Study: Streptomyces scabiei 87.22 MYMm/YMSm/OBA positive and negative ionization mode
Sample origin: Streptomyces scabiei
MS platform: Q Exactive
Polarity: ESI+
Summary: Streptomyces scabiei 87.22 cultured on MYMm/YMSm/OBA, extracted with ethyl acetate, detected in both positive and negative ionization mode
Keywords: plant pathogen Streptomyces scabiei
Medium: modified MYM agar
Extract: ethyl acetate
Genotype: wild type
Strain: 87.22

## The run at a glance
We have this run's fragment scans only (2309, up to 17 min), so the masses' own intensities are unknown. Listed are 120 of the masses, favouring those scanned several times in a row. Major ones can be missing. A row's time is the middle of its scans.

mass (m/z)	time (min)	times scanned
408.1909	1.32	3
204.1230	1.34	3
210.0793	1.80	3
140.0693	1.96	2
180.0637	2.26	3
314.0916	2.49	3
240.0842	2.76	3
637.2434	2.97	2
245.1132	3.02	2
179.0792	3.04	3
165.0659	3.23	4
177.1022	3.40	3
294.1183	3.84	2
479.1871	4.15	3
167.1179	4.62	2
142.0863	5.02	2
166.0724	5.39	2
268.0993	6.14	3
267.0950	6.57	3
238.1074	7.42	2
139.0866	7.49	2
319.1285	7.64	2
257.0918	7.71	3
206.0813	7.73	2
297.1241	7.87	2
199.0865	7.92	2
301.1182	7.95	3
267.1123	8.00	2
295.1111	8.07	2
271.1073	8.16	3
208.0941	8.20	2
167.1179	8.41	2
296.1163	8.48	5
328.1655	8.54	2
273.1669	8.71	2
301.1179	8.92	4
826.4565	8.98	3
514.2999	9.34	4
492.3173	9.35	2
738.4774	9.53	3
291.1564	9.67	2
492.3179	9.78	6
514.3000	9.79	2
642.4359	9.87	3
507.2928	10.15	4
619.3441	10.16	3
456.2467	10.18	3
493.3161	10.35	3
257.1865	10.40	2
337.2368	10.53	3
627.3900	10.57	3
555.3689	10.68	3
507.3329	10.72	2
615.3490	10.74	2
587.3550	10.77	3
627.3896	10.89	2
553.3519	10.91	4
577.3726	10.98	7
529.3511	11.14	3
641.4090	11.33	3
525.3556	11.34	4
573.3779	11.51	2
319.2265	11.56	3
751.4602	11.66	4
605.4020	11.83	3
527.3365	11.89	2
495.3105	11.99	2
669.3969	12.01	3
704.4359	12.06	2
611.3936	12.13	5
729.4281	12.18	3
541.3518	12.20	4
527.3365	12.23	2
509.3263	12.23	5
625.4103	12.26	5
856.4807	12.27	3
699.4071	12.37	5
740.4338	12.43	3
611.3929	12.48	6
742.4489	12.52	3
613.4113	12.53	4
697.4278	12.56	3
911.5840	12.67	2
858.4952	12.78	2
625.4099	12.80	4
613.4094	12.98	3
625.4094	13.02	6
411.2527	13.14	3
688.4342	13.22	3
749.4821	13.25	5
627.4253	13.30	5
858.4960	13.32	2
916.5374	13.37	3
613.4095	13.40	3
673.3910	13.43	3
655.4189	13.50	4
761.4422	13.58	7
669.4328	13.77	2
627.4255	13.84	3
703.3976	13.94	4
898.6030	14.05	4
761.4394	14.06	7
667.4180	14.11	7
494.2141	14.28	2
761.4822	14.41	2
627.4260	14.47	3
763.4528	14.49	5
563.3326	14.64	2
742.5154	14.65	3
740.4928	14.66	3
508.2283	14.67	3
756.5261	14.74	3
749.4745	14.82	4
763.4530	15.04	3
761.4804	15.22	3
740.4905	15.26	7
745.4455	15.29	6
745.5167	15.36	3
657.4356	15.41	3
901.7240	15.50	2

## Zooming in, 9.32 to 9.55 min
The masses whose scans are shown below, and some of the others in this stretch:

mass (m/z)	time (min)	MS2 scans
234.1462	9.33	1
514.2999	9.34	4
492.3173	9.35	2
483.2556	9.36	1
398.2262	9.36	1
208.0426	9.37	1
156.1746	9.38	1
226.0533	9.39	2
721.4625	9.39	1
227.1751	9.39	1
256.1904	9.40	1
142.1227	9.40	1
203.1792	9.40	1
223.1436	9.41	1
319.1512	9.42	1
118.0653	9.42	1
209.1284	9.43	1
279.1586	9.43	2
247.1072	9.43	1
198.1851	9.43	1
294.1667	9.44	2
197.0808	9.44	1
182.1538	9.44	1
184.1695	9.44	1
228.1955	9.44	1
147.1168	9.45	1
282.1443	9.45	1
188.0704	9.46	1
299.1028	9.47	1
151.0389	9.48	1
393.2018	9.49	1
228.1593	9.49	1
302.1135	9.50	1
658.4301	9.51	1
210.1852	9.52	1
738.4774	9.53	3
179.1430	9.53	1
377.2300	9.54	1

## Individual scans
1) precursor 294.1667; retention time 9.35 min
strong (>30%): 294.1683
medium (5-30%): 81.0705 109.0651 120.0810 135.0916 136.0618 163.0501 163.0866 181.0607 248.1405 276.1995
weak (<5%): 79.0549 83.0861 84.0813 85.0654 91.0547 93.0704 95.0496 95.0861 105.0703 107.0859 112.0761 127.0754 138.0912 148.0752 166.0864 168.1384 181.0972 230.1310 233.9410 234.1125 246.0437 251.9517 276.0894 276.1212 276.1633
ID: Low-mass fragments fit 168.1384 C10H18NO+, 138.0912 C8H12NO+, 136.0618 C5H6N5+, 127.0754 C7H11O2+, 112.0761 C6H10NO+, 109.0651 C7H9O+, 107.0859 C8H11+, 95.0861 C7H11+, 95.0496 C6H7O+, 93.0704 C7H9+, 91.0547 C7H7+, 84.0813 C5H10N+, 83.0861 C6H11+, 81.0705 C6H9+. No confident formula. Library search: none.

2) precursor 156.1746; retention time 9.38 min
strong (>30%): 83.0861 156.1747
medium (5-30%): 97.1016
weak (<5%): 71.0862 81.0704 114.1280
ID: Ion formula C10H22N+; adduct and structure open. Estimated probability 1.00.
Assigned peaks:
71.0862 C5H11+ (loss of C5H11N)
83.0861 C6H11+ (loss of C4H11N)
97.1016 C7H13+ (loss of C3H9N)
156.1747 C10H22N+ precursor

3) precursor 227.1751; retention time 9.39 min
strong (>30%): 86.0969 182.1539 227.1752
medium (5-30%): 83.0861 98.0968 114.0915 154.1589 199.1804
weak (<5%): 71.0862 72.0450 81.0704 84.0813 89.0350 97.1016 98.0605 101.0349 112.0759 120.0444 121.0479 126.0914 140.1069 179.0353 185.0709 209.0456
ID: Ion formula C12H23N2O2+; adduct and structure open. Estimated probability 1.00. Class: Carboxylic acids and derivatives.
Assigned peaks:
72.0450 C3H6NO+
83.0861 C6H11+
86.0969 C5H12N+
97.1016 C7H13+
98.0968 C6H12N+
101.0349 C3H5N2O2+
114.0915 C6H12NO+
154.1589 C10H20N+ (loss of C2H3NO2)
182.1539 C11H20NO+ (loss of CH3NO)
199.1804 C11H23N2O+ (loss of CO)
227.1752 C12H23N2O2+ precursor

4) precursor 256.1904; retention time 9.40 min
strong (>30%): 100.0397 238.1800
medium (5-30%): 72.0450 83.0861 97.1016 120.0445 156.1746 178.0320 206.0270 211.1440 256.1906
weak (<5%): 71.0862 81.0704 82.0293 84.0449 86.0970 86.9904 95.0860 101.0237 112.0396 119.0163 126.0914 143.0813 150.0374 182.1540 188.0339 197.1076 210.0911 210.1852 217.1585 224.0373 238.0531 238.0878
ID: Ion C14H26NO3+, likely [M+H]+ of C14H25NO3; structure open. Estimated probability 0.94.
Assigned peaks:
72.0450 C3H6NO+
83.0861 C6H11+
97.1016 C7H13+
100.0397 C4H6NO2+
120.0445 C7H6NO+
156.1746 C10H22N+
238.1800 C14H24NO2+ (loss of H2O)
256.1906 C14H26NO3+ precursor
Possible structures for C14H25NO3 [M+H]+ (probability):
C=CCCCCCCCCNC(=O)CCC(=O)O (in silico) (16%)
not listed (84%)

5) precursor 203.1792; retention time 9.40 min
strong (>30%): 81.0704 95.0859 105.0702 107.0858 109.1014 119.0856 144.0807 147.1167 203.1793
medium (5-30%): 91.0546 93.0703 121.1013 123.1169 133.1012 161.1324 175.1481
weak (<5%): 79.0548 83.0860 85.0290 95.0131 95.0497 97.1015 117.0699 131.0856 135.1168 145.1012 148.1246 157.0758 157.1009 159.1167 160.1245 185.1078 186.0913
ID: Ion formula C15H23+; adduct and structure open. Estimated probability 1.00.
Assigned peaks:
79.0548 C6H7+
81.0704 C6H9+
83.0860 C6H11+
91.0546 C7H7+
93.0703 C7H9+
95.0859 C7H11+
105.0702 C8H9+ (loss of C7H14)
107.0858 C8H11+ (loss of C7H12)
109.1014 C8H13+ (loss of C7H10)
119.0856 C9H11+ (loss of C6H12)
121.1013 C9H13+ (loss of C6H10)
123.1169 C9H15+ (loss of C6H8)
133.1012 C10H13+ (loss of C5H10)
135.1168 C10H15+ (loss of C5H8)
145.1012 C11H13+ (loss of C4H10)
147.1167 C11H15+ (loss of C4H8)
159.1167 C12H15+ (loss of C3H8)
161.1324 C12H17+ (loss of C3H6)
175.1481 C13H19+ (loss of C2H4)
203.1793 C15H23+ precursor

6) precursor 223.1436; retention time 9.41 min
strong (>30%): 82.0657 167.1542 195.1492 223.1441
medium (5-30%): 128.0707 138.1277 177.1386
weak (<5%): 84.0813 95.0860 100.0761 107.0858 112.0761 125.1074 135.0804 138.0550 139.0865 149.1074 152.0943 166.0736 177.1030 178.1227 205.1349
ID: Ion formula C12H19N2O2+; adduct and structure open. Estimated probability 1.00. Class: Carboxylic acids and derivatives.
Assigned peaks:
82.0657 C5H8N+
128.0707 C6H10NO2+ (loss of C6H9N)
138.1277 C9H16N+ (loss of C3H3NO2)
139.0865 C7H11N2O+ (loss of C5H8O)
167.1542 C10H19N2+ (loss of C2O2)
177.1386 C11H17N2+ (loss of CH2O2)
195.1492 C11H19N2O+ (loss of CO)
223.1441 C12H19N2O2+ precursor

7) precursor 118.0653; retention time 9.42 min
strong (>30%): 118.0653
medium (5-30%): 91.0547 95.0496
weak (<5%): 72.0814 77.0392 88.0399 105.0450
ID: Ion formula C8H8N+; adduct and structure open. May be an in-source fragment. Estimated probability 1.00.
Assigned peaks:
77.0392 C6H5+ (loss of C2H3N)
91.0547 C7H7+ (loss of HCN)
118.0653 C8H8N+ precursor

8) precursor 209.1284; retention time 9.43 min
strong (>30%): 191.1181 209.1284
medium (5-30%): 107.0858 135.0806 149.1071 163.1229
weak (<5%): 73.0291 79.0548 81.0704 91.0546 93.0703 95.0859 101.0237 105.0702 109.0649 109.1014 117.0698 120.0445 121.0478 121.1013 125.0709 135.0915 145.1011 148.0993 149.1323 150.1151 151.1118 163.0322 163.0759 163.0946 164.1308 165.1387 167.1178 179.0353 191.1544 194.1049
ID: Ion formula C11H17N2O2+; adduct and structure open. Estimated probability 0.98.
Assigned peaks:
91.0546 C7H7+
93.0703 C7H9+
95.0859 C7H11+
105.0702 C8H9+
107.0858 C8H11+
135.0806 C9H11O+ (loss of C2H6N2O)
135.0915 C8H11N2+ (loss of C3H6O2)
149.1071 C9H13N2+ (loss of C2H4O2)
163.1229 C10H15N2+ (loss of CH2O2)
164.1308 C10H16N2+•
167.1178 C9H15N2O+ (loss of C2H2O)
191.1181 C11H15N2O+ (loss of H2O)
209.1284 C11H17N2O2+ precursor

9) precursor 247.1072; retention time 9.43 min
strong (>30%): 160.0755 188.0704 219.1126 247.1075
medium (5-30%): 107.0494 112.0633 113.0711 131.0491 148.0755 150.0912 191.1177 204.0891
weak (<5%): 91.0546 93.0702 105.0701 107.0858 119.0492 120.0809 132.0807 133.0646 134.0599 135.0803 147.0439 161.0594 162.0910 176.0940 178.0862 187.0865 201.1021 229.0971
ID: Ion C13H15N2O3+, likely [M+H]+ of C13H14N2O3; structure open. Estimated probability 0.96.
Assigned peaks:
107.0494 C7H7O+
113.0711 C5H9N2O+
131.0491 C9H7O+
135.0803 C9H11O+
147.0439 C9H7O2+
148.0755 C9H10NO+ (loss of C4H5NO2)
150.0912 C9H12NO+ (loss of C4H3NO2)
160.0755 C10H10NO+ (loss of C3H5NO2)
188.0704 C11H10NO2+ (loss of C2H5NO)
191.1177 C11H15N2O+ (loss of C2O2)
201.1021 C12H13N2O+ (loss of CH2O2)
219.1126 C12H15N2O2+ (loss of CO)
229.0971 C13H13N2O2+ (loss of H2O)
247.1075 C13H15N2O3+ precursor

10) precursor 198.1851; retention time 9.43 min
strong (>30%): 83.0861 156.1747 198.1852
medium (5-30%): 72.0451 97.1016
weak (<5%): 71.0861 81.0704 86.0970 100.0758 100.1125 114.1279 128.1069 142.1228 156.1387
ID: Ion C12H24NO+, likely [M+H]+ of C12H23NO; structure open. Estimated probability 0.87.
Assigned peaks:
72.0451 C3H6NO+
83.0861 C6H11+
97.1016 C7H13+
156.1747 C10H22N+ (loss of C2H2O)
198.1852 C12H24NO+ precursor

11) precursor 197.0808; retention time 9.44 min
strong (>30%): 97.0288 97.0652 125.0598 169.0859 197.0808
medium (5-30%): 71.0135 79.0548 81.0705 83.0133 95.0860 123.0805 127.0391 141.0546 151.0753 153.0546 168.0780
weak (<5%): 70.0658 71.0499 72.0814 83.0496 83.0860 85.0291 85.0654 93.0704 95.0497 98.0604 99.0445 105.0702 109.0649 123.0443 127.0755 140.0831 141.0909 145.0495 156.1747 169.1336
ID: Ion formula C10H13O4+; adduct and structure open. Estimated probability 1.00.
Assigned peaks:
71.0135 C3H3O2+
79.0548 C6H7+
81.0705 C6H9+
83.0133 C4H3O2+
95.0497 C6H7O+
95.0860 C7H11+
97.0288 C5H5O2+
97.0652 C6H9O+
123.0805 C8H11O+ (loss of C2H2O3)
125.0598 C7H9O2+ (loss of C3H4O2)
127.0391 C6H7O3+ (loss of C4H6O)
141.0546 C7H9O3+ (loss of C3H4O)
141.0909 C8H13O2+ (loss of C2O2)
151.0753 C9H11O2+ (loss of CH2O2)
153.0546 C8H9O3+ (loss of C2H4O)
168.0780 C9H12O3+•
169.0859 C9H13O3+ (loss of CO)
197.0808 C10H13O4+ precursor

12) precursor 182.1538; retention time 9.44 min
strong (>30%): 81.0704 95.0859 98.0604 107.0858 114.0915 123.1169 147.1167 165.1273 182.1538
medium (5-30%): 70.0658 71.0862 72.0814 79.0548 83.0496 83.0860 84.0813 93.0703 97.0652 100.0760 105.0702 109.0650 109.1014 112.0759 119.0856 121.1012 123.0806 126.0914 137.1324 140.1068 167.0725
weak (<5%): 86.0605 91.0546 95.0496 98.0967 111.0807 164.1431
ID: Ion formula C11H20NO+; adduct and structure open. Estimated probability 0.99.
Assigned peaks:
70.0658 C4H8N+
71.0862 C5H11+
72.0814 C4H10N+
79.0548 C6H7+
81.0704 C6H9+
83.0496 C5H7O+ (loss of C6H13N)
83.0860 C6H11+ (loss of C5H9NO)
84.0813 C5H10N+ (loss of C6H10O)
86.0605 C4H8NO+ (loss of C7H12)
91.0546 C7H7+
93.0703 C7H9+ (loss of C4H11NO)
95.0496 C6H7O+ (loss of C5H13N)
95.0859 C7H11+ (loss of C4H9NO)
97.0652 C6H9O+ (loss of C5H11N)
98.0604 C5H8NO+ (loss of C6H12)
98.0967 C6H12N+ (loss of C5H8O)
100.0760 C5H10NO+ (loss of C6H10)
105.0702 C8H9+
107.0858 C8H11+ (loss of C3H9NO)
109.0650 C7H9O+ (loss of C4H11N)
109.1014 C8H13+ (loss of C3H7NO)
112.0759 C6H10NO+ (loss of C5H10)
114.0915 C6H12NO+ (loss of C5H8)
119.0856 C9H11+
121.1012 C9H13+ (loss of C2H7NO)
123.0806 C8H11O+ (loss of C3H9N)
123.1169 C9H15+ (loss of C2H5NO)
126.0914 C7H12NO+ (loss of C4H8)
137.1324 C10H17+ (loss of CH3NO)
140.1068 C8H14NO+ (loss of C3H6)
147.1167 C11H15+ (loss of H2O + NH3)
164.1431 C11H18N+ (loss of H2O)
165.1273 C11H17O+ (loss of NH3)
182.1538 C11H20NO+ precursor

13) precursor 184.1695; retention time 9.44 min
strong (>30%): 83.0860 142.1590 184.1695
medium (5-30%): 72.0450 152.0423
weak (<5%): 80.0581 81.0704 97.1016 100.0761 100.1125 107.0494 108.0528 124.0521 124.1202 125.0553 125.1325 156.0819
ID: Ion C11H22NO+, likely [M+H]+ of C11H21NO; structure open. Estimated probability 0.95.
Assigned peaks:
72.0450 C3H6NO+
83.0860 C6H11+
97.1016 C7H13+ (loss of C4H9NO)
142.1590 C9H20N+ (loss of C2H2O)
184.1695 C11H22NO+ precursor
Possible structures for C11H21NO [M+H]+ (probability):
N-non-8-enylacetamide, C=CCCCCCCCNC(C)=O (18%)
not listed (82%)

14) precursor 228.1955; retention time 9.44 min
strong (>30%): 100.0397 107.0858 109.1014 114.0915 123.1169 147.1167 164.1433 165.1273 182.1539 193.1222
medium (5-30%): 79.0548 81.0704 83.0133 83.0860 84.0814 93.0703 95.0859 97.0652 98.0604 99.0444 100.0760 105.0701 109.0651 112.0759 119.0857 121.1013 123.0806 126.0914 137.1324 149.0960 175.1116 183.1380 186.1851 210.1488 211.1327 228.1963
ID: Ion formula C13H26NO2+; adduct and structure open. Estimated probability 0.97.
Assigned peaks:
79.0548 C6H7+
81.0704 C6H9+
83.0133 C4H3O2+
83.0860 C6H11+
84.0814 C5H10N+
93.0703 C7H9+
95.0859 C7H11+
97.0652 C6H9O+
98.0604 C5H8NO+
99.0444 C5H7O2+
100.0397 C4H6NO2+
100.0760 C5H10NO+
105.0701 C8H9+
107.0858 C8H11+
109.0651 C7H9O+
109.1014 C8H13+
112.0759 C6H10NO+
114.0915 C6H12NO+
119.0857 C9H11+
121.1013 C9H13+
123.0806 C8H11O+
123.1169 C9H15+
126.0914 C7H12NO+
137.1324 C10H17+ (loss of C3H9NO2)
147.1167 C11H15+
164.1433 C11H18N+
165.1273 C11H17O+
182.1539 C11H20NO+ (loss of C2H6O)
183.1380 C11H19O2+ (loss of C2H7N)
186.1851 C11H24NO+ (loss of C2H2O)
228.1963 C13H26NO2+ precursor

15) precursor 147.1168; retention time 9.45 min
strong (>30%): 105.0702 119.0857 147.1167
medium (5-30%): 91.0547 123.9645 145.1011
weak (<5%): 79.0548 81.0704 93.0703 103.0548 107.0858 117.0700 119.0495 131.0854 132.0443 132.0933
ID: Ion formula C11H15+; adduct and structure open. Estimated probability 1.00.
Assigned peaks:
91.0547 C7H7+ (loss of C4H8)
105.0702 C8H9+ (loss of C3H6)
107.0858 C8H11+ (loss of C3H4)
119.0857 C9H11+ (loss of C2H4)
147.1167 C11H15+ precursor

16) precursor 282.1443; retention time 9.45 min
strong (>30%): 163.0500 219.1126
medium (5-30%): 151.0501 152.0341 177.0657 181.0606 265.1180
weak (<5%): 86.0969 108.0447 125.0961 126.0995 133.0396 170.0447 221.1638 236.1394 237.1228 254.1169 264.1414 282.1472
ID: Ion C13H20N3O4+, likely [M+H]+ of C13H19N3O4; structure open. Estimated probability 0.76. Class: Carboxylic acids and derivatives.
Assigned peaks:
151.0501 C7H7N2O2+
152.0341 C7H6NO3+
163.0500 C8H7N2O2+
177.0657 C9H9N2O2+
181.0606 C8H9N2O3+
219.1126 C12H15N2O2+ (loss of CH5NO2)
236.1394 C12H18N3O2+ (loss of CH2O2)
265.1180 C13H17N2O4+ (loss of NH3)
282.1472 C13H20N3O4+ precursor

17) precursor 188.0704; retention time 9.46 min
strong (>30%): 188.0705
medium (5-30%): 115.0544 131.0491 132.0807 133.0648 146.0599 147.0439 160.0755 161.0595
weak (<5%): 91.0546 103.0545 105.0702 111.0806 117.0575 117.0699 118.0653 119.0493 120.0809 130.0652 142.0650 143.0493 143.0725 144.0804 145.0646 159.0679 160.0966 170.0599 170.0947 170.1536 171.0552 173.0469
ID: Ion formula C11H10NO2+; adduct and structure open. Estimated probability 1.00.
Assigned peaks:
91.0546 C7H7+ (loss of C4H3NO2)
105.0702 C8H9+ (loss of C3HNO2)
115.0544 C9H7+ (loss of C2H3NO2)
118.0653 C8H8N+ (loss of C3H2O2)
119.0493 C8H7O+ (loss of C3H3NO)
131.0491 C9H7O+ (loss of C2H3NO)
132.0807 C9H10N+ (loss of C2O2)
133.0648 C9H9O+ (loss of C2HNO)
142.0650 C10H8N+ (loss of CH2O2)
144.0804 C10H10N+ (loss of CO2)
146.0599 C9H8NO+ (loss of C2H2O)
147.0439 C9H7O2+ (loss of C2H3N)
160.0755 C10H10NO+ (loss of CO)
161.0595 C10H9O2+ (loss of HCN)
170.0599 C11H8NO+ (loss of H2O)
188.0705 C11H10NO2+ precursor

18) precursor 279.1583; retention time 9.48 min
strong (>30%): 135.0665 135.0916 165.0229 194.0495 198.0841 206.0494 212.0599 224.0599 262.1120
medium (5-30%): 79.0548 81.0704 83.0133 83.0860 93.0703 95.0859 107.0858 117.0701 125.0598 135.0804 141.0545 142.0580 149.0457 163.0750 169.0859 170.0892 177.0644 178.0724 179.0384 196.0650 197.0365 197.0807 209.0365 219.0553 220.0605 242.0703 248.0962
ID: Ion formula C16H23O4+; adduct and structure open. A better scan would help confirm this. Much of the strong signal is not assigned to this ion.

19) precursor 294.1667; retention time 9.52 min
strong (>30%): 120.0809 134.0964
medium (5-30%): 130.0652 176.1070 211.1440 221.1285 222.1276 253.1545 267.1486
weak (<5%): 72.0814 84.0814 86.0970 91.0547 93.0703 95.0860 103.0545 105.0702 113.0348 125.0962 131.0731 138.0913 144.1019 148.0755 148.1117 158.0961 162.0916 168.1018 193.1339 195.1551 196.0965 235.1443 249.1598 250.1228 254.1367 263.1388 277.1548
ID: No confident formula. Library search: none.

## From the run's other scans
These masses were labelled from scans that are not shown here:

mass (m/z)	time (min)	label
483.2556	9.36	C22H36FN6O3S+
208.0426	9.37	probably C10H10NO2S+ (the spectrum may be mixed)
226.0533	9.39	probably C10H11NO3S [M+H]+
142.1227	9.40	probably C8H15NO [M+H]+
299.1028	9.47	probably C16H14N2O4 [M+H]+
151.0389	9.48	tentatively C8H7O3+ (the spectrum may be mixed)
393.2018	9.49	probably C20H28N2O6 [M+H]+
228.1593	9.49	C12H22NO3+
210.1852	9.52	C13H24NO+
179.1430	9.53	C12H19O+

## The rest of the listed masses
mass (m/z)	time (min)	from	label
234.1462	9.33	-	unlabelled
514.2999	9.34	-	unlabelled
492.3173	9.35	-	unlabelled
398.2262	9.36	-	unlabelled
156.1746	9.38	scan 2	C10H22N+
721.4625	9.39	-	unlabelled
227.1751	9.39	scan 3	C12H23N2O2+
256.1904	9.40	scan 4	probably C14H25NO3 [M+H]+
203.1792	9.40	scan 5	C15H23+
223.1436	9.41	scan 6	C12H19N2O2+
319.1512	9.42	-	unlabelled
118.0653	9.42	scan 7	C8H8N+
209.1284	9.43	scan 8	C11H17N2O2+
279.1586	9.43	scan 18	probably C16H23O4+ (the spectrum may be mixed)
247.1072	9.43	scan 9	probably C13H14N2O3 [M+H]+
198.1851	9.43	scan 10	probably C12H23NO [M+H]+
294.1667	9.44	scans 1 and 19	unlabelled
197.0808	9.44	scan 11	C10H13O4+
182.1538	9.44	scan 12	C11H20NO+
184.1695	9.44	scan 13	probably C11H21NO [M+H]+
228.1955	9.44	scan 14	C13H26NO2+
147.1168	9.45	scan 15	C11H15+
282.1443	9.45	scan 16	probably C13H19N3O4 [M+H]+
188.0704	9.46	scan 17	C11H10NO2+
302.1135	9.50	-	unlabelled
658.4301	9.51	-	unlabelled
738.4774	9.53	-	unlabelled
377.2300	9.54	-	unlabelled